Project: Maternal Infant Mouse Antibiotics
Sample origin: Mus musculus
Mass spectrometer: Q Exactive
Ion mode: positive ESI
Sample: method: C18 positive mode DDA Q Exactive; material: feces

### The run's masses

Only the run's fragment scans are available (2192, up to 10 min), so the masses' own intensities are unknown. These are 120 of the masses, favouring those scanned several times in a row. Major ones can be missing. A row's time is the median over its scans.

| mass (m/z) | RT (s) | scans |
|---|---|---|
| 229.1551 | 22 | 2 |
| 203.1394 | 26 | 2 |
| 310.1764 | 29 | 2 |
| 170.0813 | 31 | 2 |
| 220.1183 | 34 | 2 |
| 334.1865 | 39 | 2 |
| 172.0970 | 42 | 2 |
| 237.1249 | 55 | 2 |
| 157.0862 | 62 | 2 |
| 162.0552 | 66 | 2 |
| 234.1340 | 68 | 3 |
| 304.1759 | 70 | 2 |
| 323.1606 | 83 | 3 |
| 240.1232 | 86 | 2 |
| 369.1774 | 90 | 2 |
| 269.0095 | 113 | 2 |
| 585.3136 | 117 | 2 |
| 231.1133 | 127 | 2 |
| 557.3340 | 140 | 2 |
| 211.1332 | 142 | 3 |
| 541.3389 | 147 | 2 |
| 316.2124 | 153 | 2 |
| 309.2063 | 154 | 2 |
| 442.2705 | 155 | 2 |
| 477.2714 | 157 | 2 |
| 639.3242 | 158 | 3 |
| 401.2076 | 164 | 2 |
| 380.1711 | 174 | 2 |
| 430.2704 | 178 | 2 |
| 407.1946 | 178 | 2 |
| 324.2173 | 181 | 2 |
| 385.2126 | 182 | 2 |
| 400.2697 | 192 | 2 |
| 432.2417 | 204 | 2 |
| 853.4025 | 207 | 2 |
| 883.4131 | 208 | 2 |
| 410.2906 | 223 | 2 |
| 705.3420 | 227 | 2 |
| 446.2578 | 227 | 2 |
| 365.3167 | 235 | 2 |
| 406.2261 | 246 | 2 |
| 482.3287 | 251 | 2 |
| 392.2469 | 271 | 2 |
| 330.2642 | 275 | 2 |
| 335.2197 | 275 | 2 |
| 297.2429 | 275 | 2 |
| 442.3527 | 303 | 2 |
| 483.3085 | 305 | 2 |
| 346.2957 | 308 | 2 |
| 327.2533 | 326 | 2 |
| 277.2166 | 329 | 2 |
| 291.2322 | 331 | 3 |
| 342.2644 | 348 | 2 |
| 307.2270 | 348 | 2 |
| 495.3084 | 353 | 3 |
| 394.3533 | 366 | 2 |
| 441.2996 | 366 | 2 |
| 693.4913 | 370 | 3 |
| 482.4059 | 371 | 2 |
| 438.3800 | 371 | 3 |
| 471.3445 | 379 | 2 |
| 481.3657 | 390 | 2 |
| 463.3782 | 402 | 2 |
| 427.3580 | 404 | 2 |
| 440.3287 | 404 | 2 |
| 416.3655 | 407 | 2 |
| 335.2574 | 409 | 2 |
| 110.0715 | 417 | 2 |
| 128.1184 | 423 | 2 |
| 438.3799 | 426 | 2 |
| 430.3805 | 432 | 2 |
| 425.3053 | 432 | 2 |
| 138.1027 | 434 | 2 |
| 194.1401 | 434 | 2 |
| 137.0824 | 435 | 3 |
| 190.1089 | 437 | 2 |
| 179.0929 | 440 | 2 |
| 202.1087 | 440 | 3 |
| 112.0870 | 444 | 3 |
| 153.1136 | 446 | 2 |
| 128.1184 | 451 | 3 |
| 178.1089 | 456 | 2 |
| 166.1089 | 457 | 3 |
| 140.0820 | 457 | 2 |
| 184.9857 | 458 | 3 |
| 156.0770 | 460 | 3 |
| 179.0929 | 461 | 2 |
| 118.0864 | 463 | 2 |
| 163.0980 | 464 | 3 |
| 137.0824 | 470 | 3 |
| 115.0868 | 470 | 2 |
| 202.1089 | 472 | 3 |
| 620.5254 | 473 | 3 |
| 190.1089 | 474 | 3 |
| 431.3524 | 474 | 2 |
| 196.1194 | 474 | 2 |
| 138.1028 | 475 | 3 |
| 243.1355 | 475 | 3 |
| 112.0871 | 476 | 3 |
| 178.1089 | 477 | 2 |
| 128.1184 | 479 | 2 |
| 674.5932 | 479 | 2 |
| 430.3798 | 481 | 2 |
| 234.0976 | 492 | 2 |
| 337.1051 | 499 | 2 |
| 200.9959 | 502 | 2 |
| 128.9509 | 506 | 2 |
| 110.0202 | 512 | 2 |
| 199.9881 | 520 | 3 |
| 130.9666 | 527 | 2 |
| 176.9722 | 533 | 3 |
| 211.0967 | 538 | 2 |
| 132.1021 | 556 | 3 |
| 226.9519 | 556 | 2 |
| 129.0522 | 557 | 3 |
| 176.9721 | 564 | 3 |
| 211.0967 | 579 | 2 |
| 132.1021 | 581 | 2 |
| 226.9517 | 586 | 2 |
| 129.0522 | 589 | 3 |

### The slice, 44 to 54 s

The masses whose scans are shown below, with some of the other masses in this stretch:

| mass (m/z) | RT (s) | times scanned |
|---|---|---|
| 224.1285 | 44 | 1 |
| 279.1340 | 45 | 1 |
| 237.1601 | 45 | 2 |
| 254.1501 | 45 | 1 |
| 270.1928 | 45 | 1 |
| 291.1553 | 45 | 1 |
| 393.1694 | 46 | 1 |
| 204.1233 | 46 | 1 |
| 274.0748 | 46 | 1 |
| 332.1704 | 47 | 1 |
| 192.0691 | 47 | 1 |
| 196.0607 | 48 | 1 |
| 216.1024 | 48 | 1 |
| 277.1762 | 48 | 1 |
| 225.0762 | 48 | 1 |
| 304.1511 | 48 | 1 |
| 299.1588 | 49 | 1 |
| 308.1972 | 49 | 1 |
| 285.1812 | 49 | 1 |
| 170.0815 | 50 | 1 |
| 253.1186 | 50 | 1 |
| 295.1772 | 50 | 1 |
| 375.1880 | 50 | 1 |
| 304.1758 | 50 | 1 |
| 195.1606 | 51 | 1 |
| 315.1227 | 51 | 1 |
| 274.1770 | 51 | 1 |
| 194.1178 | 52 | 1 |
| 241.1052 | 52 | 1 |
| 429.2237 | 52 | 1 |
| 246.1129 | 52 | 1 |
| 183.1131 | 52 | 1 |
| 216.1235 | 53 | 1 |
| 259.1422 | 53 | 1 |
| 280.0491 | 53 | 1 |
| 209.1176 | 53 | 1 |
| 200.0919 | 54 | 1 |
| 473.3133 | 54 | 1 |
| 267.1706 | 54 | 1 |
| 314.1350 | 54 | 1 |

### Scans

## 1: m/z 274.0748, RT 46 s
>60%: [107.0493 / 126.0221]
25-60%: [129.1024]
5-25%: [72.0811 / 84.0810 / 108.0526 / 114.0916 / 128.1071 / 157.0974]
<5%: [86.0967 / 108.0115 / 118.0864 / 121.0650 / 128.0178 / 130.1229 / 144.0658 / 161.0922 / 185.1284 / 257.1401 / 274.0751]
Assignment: Likely formula C11H15NO5S ([M+H]+, ion C11H16NO5S+). (p = 0.98). Class: Phenols.
Structure candidates for C11H15NO5S [M+H]+, most likely first:
2-[3-(4-hydroxyphenyl)propanoylamino]ethanesulfonic acid, O=C(CCc1ccc(O)cc1)NCCS(=O)(=O)O (in silico) (0.22)
other (0.78)
Fragment ions:
72.0811: C4H10N+
84.0810: C5H10N+
86.0967: C5H12N+
107.0493: C7H7O+
114.0916: C6H12NO+
126.0221: C2H8NO3S+
128.1071: C7H14NO+
274.0751: precursor

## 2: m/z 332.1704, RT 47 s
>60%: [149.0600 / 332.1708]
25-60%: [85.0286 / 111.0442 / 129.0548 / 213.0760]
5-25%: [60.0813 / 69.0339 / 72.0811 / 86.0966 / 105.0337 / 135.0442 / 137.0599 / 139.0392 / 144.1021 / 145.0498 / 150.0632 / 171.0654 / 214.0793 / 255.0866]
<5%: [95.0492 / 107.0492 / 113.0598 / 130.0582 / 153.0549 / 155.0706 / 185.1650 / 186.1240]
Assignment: Ion formula C15H26NO7+; adduct and structure open. (p = 0.96). Class: Fatty Acyls.
Fragment ions:
60.0813: C3H10N+
69.0339: C4H5O+
72.0811: C4H10N+
85.0286: C4H5O2+
86.0966: C5H12N+
105.0337: C7H5O+
111.0442: C6H7O2+
129.0548: C6H9O3+
135.0442: C8H7O2+
137.0599: C8H9O2+
139.0392: C7H7O3+
144.1021: C7H14NO2+
145.0498: C6H9O4+
149.0600: C9H9O2+
153.0549: C8H9O3+
171.0654: C8H11O4+
213.0760: C10H13O5+
255.0866: C12H15O6+
332.1708: precursor

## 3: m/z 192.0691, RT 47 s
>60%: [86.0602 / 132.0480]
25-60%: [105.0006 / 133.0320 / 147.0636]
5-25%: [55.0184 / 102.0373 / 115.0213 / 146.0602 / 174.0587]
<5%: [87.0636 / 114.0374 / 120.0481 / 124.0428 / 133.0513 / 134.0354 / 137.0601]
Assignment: Likely 3-(2-acetamidoethylsulfanyl)propanoic acid, CC(=O)NCCSCCC(=O)O (C7H13NO3S, [M+H]+). (p = 0.73). Class: Carboxylic acids and derivatives.
Structure candidates for C7H13NO3S [M+H]+, most likely first:
3-(2-acetamidoethylsulfanyl)propanoic acid, CC(=O)NCCSCCC(=O)O (0.73)
other (0.27)
Fragment ions:
55.0184: C3H3O+
86.0602: C4H8NO+ (piece *CCNC(C)=O)
102.0373: C4H8NS+
105.0006: C3H5O2S+
115.0213: C5H7OS+
132.0480: C5H10NOS+ (piece *CSCCNC(C)=O)
133.0320: C5H9O2S+ (piece *CCSCCC(=O)O)
174.0587: C7H12NO2S+

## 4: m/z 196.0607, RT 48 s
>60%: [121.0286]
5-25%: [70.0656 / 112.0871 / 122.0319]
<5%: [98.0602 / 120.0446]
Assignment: Best ion formula, uncertain: C9H10NO4+. (p = 0.80).
Fragment ions:
120.0446: C7H6NO+
121.0286: C7H5O2+

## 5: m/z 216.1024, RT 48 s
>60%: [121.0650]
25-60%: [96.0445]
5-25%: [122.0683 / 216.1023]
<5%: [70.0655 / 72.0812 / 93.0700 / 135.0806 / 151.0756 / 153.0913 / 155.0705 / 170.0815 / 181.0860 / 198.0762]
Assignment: Ion formula C13H14NO2+; adduct and structure open. (p = 1.00).
Fragment ions:
70.0655: C4H8N+
93.0700: C7H9+
96.0445: C5H6NO+
121.0650: C8H9O+
216.1023: precursor

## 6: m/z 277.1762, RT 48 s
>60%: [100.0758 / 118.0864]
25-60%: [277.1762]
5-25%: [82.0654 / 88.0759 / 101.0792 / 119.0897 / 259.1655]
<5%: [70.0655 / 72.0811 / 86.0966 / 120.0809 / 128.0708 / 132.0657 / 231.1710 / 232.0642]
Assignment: Likely formula C12H24N2O5 ([M+H]+, ion C12H25N2O5+). (p = 0.99). Class: Carboxylic acids and derivatives.
Fragment ions:
82.0654: C5H8N+
88.0759: C4H10NO+
100.0758: C5H10NO+
118.0864: C5H12NO2+
132.0657: C5H10NO3+
259.1655: C12H23N2O4+
277.1762: precursor

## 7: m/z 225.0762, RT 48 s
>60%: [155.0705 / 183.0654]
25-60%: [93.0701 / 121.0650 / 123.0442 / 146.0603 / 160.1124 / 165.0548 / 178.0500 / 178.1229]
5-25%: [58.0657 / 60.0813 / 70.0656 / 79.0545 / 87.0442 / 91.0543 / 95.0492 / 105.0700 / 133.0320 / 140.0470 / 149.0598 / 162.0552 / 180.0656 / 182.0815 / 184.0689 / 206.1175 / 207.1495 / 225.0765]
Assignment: Mass differences fit C2H2O to 183.0654, C2H4O2 to 165.0548. Small ions: 155.0705 C8H11O3+, 123.0442 C7H7O2+, 121.0650 C8H9O+, 105.0700 C8H9+, 95.0492 C6H7O+, 93.0701 C7H9+, 91.0543 C7H7+, 87.0442 C4H7O2+, 79.0545 C6H7+, 70.0656 C4H8N+, 60.0813 C3H10N+, 58.0657 C3H8N+.

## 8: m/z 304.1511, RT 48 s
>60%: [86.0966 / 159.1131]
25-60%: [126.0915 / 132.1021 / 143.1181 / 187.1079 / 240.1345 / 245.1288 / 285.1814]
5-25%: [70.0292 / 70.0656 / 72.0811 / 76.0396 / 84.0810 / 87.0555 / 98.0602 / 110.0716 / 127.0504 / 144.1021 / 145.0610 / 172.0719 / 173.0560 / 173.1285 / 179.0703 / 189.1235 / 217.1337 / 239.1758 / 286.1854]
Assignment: Likely formula C12H21N3O6 ([M+H]+, ion C12H22N3O6+). A better scan would help confirm this. (p = 0.91).
Fragment ions:
70.0292: C3H4NO+
70.0656: C4H8N+
72.0811: C4H10N+
76.0396: C2H6NO2+
84.0810: C5H10N+
86.0966: C5H12N+
87.0555: C3H7N2O+
98.0602: C5H8NO+
110.0716: C5H8N3+
126.0915: C7H12NO+
127.0504: C5H7N2O2+
132.1021: C6H14NO2+
143.1181: C7H15N2O+
144.1021: C7H14NO2+
145.0610: C5H9N2O3+
159.1131: C7H15N2O2+
172.0719: C6H10N3O3+
173.0560: C6H9N2O4+
173.1285: C8H17N2O2+
179.0703: C10H11O3+
187.1079: C8H15N2O3+
189.1235: C8H17N2O3+
240.1345: C11H18N3O3+

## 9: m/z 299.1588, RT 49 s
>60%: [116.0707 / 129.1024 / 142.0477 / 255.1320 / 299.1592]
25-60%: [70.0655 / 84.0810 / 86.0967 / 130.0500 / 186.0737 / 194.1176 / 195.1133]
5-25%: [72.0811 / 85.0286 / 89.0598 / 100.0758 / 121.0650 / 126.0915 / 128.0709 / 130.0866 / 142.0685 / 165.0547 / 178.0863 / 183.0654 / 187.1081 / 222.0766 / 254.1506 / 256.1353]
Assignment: Comes out with scan 6, and together they fit one molecule, C12H24N2O5, as [M+H]+ there and [M+Na]+ here. So this ion is probably C12H24N2NaO5+.
Fragment ions:
70.0655: C4H8N+
72.0811: C4H10N+
84.0810: C5H10N+
85.0286: C4H5O2+
86.0967: C5H12N+
89.0598: C4H9O2+
100.0758: C5H10NO+
116.0707: C5H10NO2+
121.0650: C8H9O+
126.0915: C7H12NO+
128.0709: C6H10NO2+
129.1024: C6H13N2O+
130.0500: C5H8NO3+
130.0866: C6H12NO2+
142.0477: C4H9NNaO3+
165.0547: C9H9O3+
178.0863: C10H12NO2+
183.0654: C9H11O4+
186.0737: C6H13NNaO4+
187.1081: C8H15N2O3+
194.1176: C11H16NO2+
195.1133: C10H15N2O2+
255.1320: C10H20N2NaO4+
299.1592: precursor

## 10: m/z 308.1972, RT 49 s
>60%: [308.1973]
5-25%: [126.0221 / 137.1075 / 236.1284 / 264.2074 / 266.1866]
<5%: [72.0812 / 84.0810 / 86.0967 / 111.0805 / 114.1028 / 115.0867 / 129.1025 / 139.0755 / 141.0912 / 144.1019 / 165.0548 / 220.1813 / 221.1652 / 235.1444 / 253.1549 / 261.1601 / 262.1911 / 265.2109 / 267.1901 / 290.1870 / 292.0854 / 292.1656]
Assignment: Ion formula C16H26N3O3+; adduct and structure open. (p = 0.98).
Fragment ions:
72.0812: C4H10N+
84.0810: C5H10N+
86.0967: C5H12N+
111.0805: C7H11O+
114.1028: C5H12N3+
115.0867: C5H11N2O+
129.1025: C6H13N2O+
137.1075: C8H13N2+
139.0755: C8H11O2+
141.0912: C8H13O2+
144.1019: C7H14NO2+
165.0548: C9H9O3+
220.1813: C13H22N3+
221.1652: C13H21N2O+
235.1444: C13H19N2O2+
236.1284: C13H18NO3+
253.1549: C13H21N2O3+
261.1601: C15H21N2O2+
262.1911: C15H24N3O+
264.2074: C15H26N3O+
266.1866: C14H24N3O2+
290.1870: C16H24N3O2+
292.1656: C15H22N3O3+
308.1973: precursor

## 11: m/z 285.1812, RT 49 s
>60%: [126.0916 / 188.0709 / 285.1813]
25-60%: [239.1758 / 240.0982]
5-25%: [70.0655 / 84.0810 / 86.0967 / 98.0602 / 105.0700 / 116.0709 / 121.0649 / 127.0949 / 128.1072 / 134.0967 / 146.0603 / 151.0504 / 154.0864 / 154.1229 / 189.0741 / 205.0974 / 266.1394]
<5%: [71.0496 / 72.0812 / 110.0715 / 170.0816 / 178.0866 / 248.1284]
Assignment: Ion formula C14H25N2O4+; adduct and structure open. (p = 0.92).
Fragment ions:
70.0655: C4H8N+
84.0810: C5H10N+
86.0967: C5H12N+
98.0602: C5H8NO+
105.0700: C8H9+
116.0709: C5H10NO2+
121.0649: C8H9O+
126.0916: C7H12NO+
128.1072: C7H14NO+
134.0967: C9H12N+
146.0603: C9H8NO+
151.0504: C7H7N2O2+
154.0864: C8H12NO2+
154.1229: C9H16NO+
205.0974: C11H13N2O2+
239.1758: C13H23N2O2+
285.1813: precursor

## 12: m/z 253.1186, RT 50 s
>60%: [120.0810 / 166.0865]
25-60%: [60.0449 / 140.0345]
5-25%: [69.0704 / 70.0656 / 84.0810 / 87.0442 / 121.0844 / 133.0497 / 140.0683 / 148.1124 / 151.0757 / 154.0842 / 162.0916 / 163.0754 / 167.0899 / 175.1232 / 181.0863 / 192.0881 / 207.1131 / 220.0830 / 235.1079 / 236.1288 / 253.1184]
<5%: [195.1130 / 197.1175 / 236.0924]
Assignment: [M+H]+ of C12H16N2O4. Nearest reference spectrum Ser-phe, NC(CO)C(=O)NC(Cc1ccccc1)C(=O)O; the fit is partial, so an isomer is as likely. (Organic acids and derivatives > Carboxylic acids and derivatives).
Fragment ions:
60.0449: C2H6NO+
69.0704: C5H9+
70.0656: C4H8N+
84.0810: C5H10N+
120.0810: C8H10N+
162.0916: C10H12NO+
166.0865: C9H12NO2+
195.1130: C10H15N2O2+
207.1131: C11H15N2O2+
235.1079: C12H15N2O3+
253.1184: precursor

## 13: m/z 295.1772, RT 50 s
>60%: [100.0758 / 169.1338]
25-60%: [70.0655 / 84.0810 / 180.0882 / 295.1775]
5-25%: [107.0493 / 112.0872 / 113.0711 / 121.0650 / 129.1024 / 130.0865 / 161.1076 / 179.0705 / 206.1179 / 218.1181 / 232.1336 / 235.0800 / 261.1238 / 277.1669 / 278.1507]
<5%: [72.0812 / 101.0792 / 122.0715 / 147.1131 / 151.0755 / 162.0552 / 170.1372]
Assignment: Best ion formula, uncertain: C14H23N4O3+. (p = 0.72).
Fragment ions:
70.0655: C4H8N+
84.0810: C5H10N+
100.0758: C5H10NO+
107.0493: C7H7O+
112.0872: C5H10N3+
113.0711: C5H9N2O+
121.0650: C8H9O+
122.0715: C6H8N3+
129.1024: C6H13N2O+
130.0865: C6H12NO2+
147.1131: C6H15N2O2+
151.0755: C9H11O2+
161.1076: C10H13N2+
169.1338: C9H17N2O+
179.0705: C10H11O3+
206.1179: C12H16NO2+
218.1181: C13H16NO2+
277.1669: C14H21N4O2+
278.1507: C14H20N3O3+
295.1775: precursor

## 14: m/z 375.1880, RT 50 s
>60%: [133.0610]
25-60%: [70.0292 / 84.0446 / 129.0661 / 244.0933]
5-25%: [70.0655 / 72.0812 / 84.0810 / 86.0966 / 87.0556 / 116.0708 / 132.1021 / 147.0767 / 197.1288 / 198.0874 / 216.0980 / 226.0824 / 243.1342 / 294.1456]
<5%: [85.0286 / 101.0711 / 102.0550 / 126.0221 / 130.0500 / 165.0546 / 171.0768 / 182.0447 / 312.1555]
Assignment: Likely formula C15H26N4O7 ([M+H]+, ion C15H27N4O7+). (p = 0.99).
Fragment ions:
70.0292: C3H4NO+
70.0655: C4H8N+
72.0812: C4H10N+
84.0446: C4H6NO+
84.0810: C5H10N+
86.0966: C5H12N+
87.0556: C3H7N2O+
116.0708: C5H10NO2+
129.0661: C5H9N2O2+
130.0500: C5H8NO3+
132.1021: C6H14NO2+
133.0610: C4H9N2O3+
147.0767: C5H11N2O3+
165.0546: C9H9O3+
171.0768: C7H11N2O3+
182.0447: C8H8NO4+
197.1288: C10H17N2O2+
198.0874: C8H12N3O3+
216.0980: C8H14N3O4+
226.0824: C9H12N3O4+
243.1342: C11H19N2O4+
244.0933: C9H14N3O5+
294.1456: C14H20N3O4+

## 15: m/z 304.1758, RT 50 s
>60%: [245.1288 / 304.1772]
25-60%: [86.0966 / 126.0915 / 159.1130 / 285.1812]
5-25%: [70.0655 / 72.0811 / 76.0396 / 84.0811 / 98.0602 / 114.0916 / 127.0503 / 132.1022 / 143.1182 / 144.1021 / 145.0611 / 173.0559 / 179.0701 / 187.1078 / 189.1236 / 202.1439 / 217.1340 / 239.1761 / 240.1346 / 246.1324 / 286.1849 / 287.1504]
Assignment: Best ion formula, uncertain: C15H22N5O2+. (p = 0.64).
Structure candidates for C15H21N5O2 [M+H]+, most likely first:
N=C(N)NCCCC1NC(=O)C(Cc2ccccc2)NC1=O (0.41)
other (0.59)
Fragment ions:
70.0655: C4H8N+
72.0811: C4H10N+
76.0396: C2H6NO2+
84.0811: C5H10N+
86.0966: C5H12N+
98.0602: C5H8NO+
114.0916: C6H12NO+
126.0915: C7H12NO+
127.0503: C5H7N2O2+
132.1022: C6H14NO2+
143.1182: C7H15N2O+
144.1021: C7H14NO2+
159.1130: C7H15N2O2+
217.1340: C13H17N2O+
245.1288: C14H17N2O2+
287.1504: C15H19N4O2+
304.1772: precursor

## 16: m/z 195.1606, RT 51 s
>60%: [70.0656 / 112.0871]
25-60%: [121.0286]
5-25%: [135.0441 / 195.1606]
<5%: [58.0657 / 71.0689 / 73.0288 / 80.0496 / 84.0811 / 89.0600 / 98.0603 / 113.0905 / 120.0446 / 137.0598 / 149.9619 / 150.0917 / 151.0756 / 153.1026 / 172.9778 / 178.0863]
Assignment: Best ion formula, uncertain: C10H19N4+. (p = 0.53).
Fragment ions:
70.0656: C4H8N+
80.0496: C5H6N+
112.0871: C5H10N3+
195.1606: precursor

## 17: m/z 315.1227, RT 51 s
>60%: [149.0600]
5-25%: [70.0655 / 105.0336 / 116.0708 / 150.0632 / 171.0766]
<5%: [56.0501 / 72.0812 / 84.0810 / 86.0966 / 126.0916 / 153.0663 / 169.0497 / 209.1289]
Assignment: [M+H]+ of C18H18O5; best candidate, uncertain: Diethylene glycol dibenzoate, O=C(OCCOCCOC(=O)c1ccccc1)c1ccccc1. A better scan would help confirm this. (p = 0.56).
Structure candidates for C18H18O5 [M+H]+, most likely first:
Diethylene glycol dibenzoate, O=C(OCCOCCOC(=O)c1ccccc1)c1ccccc1 (0.56)
other (0.44)
Fragment ions:
105.0336: C7H5O+
149.0600: C9H9O2+

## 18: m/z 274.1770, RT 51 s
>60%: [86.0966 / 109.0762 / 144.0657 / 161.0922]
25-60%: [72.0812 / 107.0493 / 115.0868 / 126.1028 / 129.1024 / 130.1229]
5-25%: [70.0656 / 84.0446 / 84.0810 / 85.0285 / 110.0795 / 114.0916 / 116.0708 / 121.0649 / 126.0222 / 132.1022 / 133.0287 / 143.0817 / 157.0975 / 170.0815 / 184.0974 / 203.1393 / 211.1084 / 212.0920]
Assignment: Best ion formula, uncertain: C12H24N3O4+. (p = 0.55). Class: Carboxylic acids and derivatives.
Fragment ions:
70.0656: C4H8N+
72.0812: C4H10N+
84.0446: C4H6NO+
84.0810: C5H10N+
85.0285: C4H5O2+
86.0966: C5H12N+
107.0493: C7H7O+
109.0762: C6H9N2+
114.0916: C6H12NO+
115.0868: C5H11N2O+
116.0708: C5H10NO2+
121.0649: C8H9O+
126.1028: C6H12N3+
129.1024: C6H13N2O+
130.1229: C7H16NO+
132.1022: C6H14NO2+
133.0287: C8H5O2+
143.0817: C6H11N2O2+
144.0657: C6H10NO3+
157.0975: C7H13N2O2+
161.0922: C6H13N2O3+
170.0815: C8H12NO3+
184.0974: C9H14NO3+
203.1393: C9H19N2O3+
211.1084: C10H15N2O3+

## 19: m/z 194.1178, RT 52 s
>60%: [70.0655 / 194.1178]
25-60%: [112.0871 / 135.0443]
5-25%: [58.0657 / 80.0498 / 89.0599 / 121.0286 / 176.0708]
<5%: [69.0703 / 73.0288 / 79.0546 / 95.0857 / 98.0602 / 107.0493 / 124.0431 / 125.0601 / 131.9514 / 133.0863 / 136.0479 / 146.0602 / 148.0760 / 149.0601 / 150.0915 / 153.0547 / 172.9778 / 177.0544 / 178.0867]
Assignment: Likely formula C11H15NO2 ([M+H]+, ion C11H16NO2+). A better scan would help confirm this. (p = 0.75).
Fragment ions:
58.0657: C3H8N+
70.0655: C4H8N+
80.0498: C5H6N+
121.0286: C7H5O2+
135.0443: C8H7O2+
146.0602: C9H8NO+
178.0867: C10H12NO2+
194.1178: precursor

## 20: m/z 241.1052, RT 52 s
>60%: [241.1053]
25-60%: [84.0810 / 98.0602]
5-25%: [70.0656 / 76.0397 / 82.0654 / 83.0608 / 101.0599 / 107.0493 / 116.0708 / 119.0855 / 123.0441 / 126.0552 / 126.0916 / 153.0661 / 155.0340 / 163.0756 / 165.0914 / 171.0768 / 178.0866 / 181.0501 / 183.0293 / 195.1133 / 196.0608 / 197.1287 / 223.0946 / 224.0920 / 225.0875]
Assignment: Mass differences fit H2O to 223.0946. Small ions: 171.0768 C7H11N2O3+, 155.0340 C7H7O4+, 123.0441 C7H7O2+, 119.0855 C9H11+, 116.0708 C5H10NO2+, 101.0599 C5H9O2+, 98.0602 C5H8NO+, 84.0810 C5H10N+, 83.0608 C4H7N2+, 82.0654 C5H8N+, 76.0397 C2H6NO2+, 70.0656 C4H8N+. Tentative formulas, best first: C8H13N6O3+ 0.30.

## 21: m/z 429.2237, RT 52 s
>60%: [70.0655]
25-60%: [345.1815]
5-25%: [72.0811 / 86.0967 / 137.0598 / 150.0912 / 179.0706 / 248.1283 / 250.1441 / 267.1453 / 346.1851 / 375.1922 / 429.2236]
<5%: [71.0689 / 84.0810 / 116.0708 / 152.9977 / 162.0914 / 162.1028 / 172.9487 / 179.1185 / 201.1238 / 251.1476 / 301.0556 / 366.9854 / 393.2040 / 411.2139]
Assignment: Likely formula C20H32N2O8 ([M+H]+, ion C20H33N2O8+). (p = 0.90). Class: Phenols.
Structure candidates for C20H32N2O8 [M+H]+, most likely first:
COc1cc(CCC(=O)NCCCCNCC(=O)C(O)C(O)C(O)CO)ccc1O (in silico) (0.22)
other (0.78)
Fragment ions:
70.0655: C4H8N+
72.0811: C4H10N+
84.0810: C5H10N+
86.0967: C5H12N+
137.0598: C8H9O2+
150.0912: C9H12NO+
179.0706: C10H11O3+
248.1283: C14H18NO3+
250.1441: C14H20NO3+
345.1815: C19H25N2O4+
375.1922: C20H27N2O5+
411.2139: C20H31N2O7+
429.2236: precursor

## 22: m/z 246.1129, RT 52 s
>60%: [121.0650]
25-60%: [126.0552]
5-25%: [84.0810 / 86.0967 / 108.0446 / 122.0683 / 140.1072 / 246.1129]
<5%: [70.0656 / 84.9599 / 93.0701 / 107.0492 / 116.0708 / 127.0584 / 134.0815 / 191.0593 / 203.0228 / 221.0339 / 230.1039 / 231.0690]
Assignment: Best ion formula, uncertain: C14H16NO3+. (p = 0.83).
Fragment ions:
84.0810: C5H10N+
93.0701: C7H9+
108.0446: C6H6NO+
121.0650: C8H9O+
126.0552: C6H8NO2+
246.1129: precursor

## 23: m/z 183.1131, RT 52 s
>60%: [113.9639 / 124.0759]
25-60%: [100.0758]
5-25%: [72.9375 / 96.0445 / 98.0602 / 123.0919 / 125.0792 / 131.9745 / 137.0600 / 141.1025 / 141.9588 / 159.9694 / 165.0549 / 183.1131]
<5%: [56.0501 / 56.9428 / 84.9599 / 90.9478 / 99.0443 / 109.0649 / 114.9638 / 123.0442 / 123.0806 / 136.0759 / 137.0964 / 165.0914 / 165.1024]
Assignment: Best ion formula, uncertain: C9H15N2O2+. This ion alone may not settle the call. (p = 0.87).
Fragment ions:
96.0445: C5H6NO+
98.0602: C5H8NO+
99.0443: C5H7O2+
100.0758: C5H10NO+
123.0919: C7H11N2+
124.0759: C7H10NO+
137.0600: C8H9O2+
141.1025: C7H13N2O+
183.1131: precursor

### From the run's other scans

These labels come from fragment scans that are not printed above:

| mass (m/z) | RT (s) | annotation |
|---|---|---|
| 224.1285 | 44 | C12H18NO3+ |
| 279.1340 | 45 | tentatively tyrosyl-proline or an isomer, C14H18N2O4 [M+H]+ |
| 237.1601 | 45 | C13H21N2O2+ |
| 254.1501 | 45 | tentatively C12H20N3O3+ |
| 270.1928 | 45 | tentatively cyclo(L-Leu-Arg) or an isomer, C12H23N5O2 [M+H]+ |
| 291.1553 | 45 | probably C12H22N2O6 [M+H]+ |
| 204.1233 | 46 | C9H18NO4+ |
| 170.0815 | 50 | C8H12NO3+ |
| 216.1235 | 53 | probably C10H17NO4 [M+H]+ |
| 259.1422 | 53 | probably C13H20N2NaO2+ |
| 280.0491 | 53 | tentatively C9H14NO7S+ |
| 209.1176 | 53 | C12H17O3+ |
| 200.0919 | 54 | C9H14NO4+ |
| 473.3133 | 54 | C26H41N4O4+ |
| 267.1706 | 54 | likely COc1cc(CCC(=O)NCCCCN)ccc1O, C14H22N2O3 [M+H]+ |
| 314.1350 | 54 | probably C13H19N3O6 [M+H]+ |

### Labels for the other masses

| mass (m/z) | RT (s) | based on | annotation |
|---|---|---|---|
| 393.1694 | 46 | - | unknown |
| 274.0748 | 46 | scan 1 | probably C11H15NO5S [M+H]+ |
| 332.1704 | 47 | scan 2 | C15H26NO7+ |
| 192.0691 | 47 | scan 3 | likely 3-(2-acetamidoethylsulfanyl)propanoic acid, C7H13NO3S [M+H]+ |
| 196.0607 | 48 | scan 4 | tentatively C9H10NO4+ |
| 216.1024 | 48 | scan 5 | C13H14NO2+ |
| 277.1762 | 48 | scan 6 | probably C12H24N2O5 [M+H]+ |
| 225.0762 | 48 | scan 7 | unknown |
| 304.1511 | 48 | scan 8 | probably C12H21N3O6 [M+H]+ |
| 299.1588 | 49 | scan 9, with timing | probably [M+Na]+ of the molecule that gives 277.1762 (C12H24N2O5) |
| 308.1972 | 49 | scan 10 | C16H26N3O3+ |
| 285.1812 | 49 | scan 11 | C14H25N2O4+ |
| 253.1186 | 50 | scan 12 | tentatively Ser-phe or an isomer, C12H16N2O4 [M+H]+ |
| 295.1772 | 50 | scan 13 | tentatively C14H23N4O3+ |
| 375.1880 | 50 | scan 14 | probably C15H26N4O7 [M+H]+ |
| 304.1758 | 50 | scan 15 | tentatively C15H22N5O2+ |
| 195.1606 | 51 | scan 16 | tentatively C10H19N4+ |
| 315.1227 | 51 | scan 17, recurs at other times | tentatively Diethylene glycol dibenzoate, C18H18O5 [M+H]+, usually a lab contaminant (perhaps background, or a peak's tail) |
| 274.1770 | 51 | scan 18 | tentatively C12H24N3O4+ |
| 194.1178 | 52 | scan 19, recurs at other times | probably C11H15NO2 [M+H]+ (perhaps background, or a peak's tail) |
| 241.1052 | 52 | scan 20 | unknown |
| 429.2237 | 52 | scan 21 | probably C20H32N2O8 [M+H]+ |
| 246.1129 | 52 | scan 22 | tentatively C14H16NO3+ |
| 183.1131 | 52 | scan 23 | tentatively C9H15N2O2+ |

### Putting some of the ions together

- At 48 s, 2 masses probably come from one molecule, C12H24N2O5: 277.1762 [M+H]+ and 299.1588 [M+Na]+.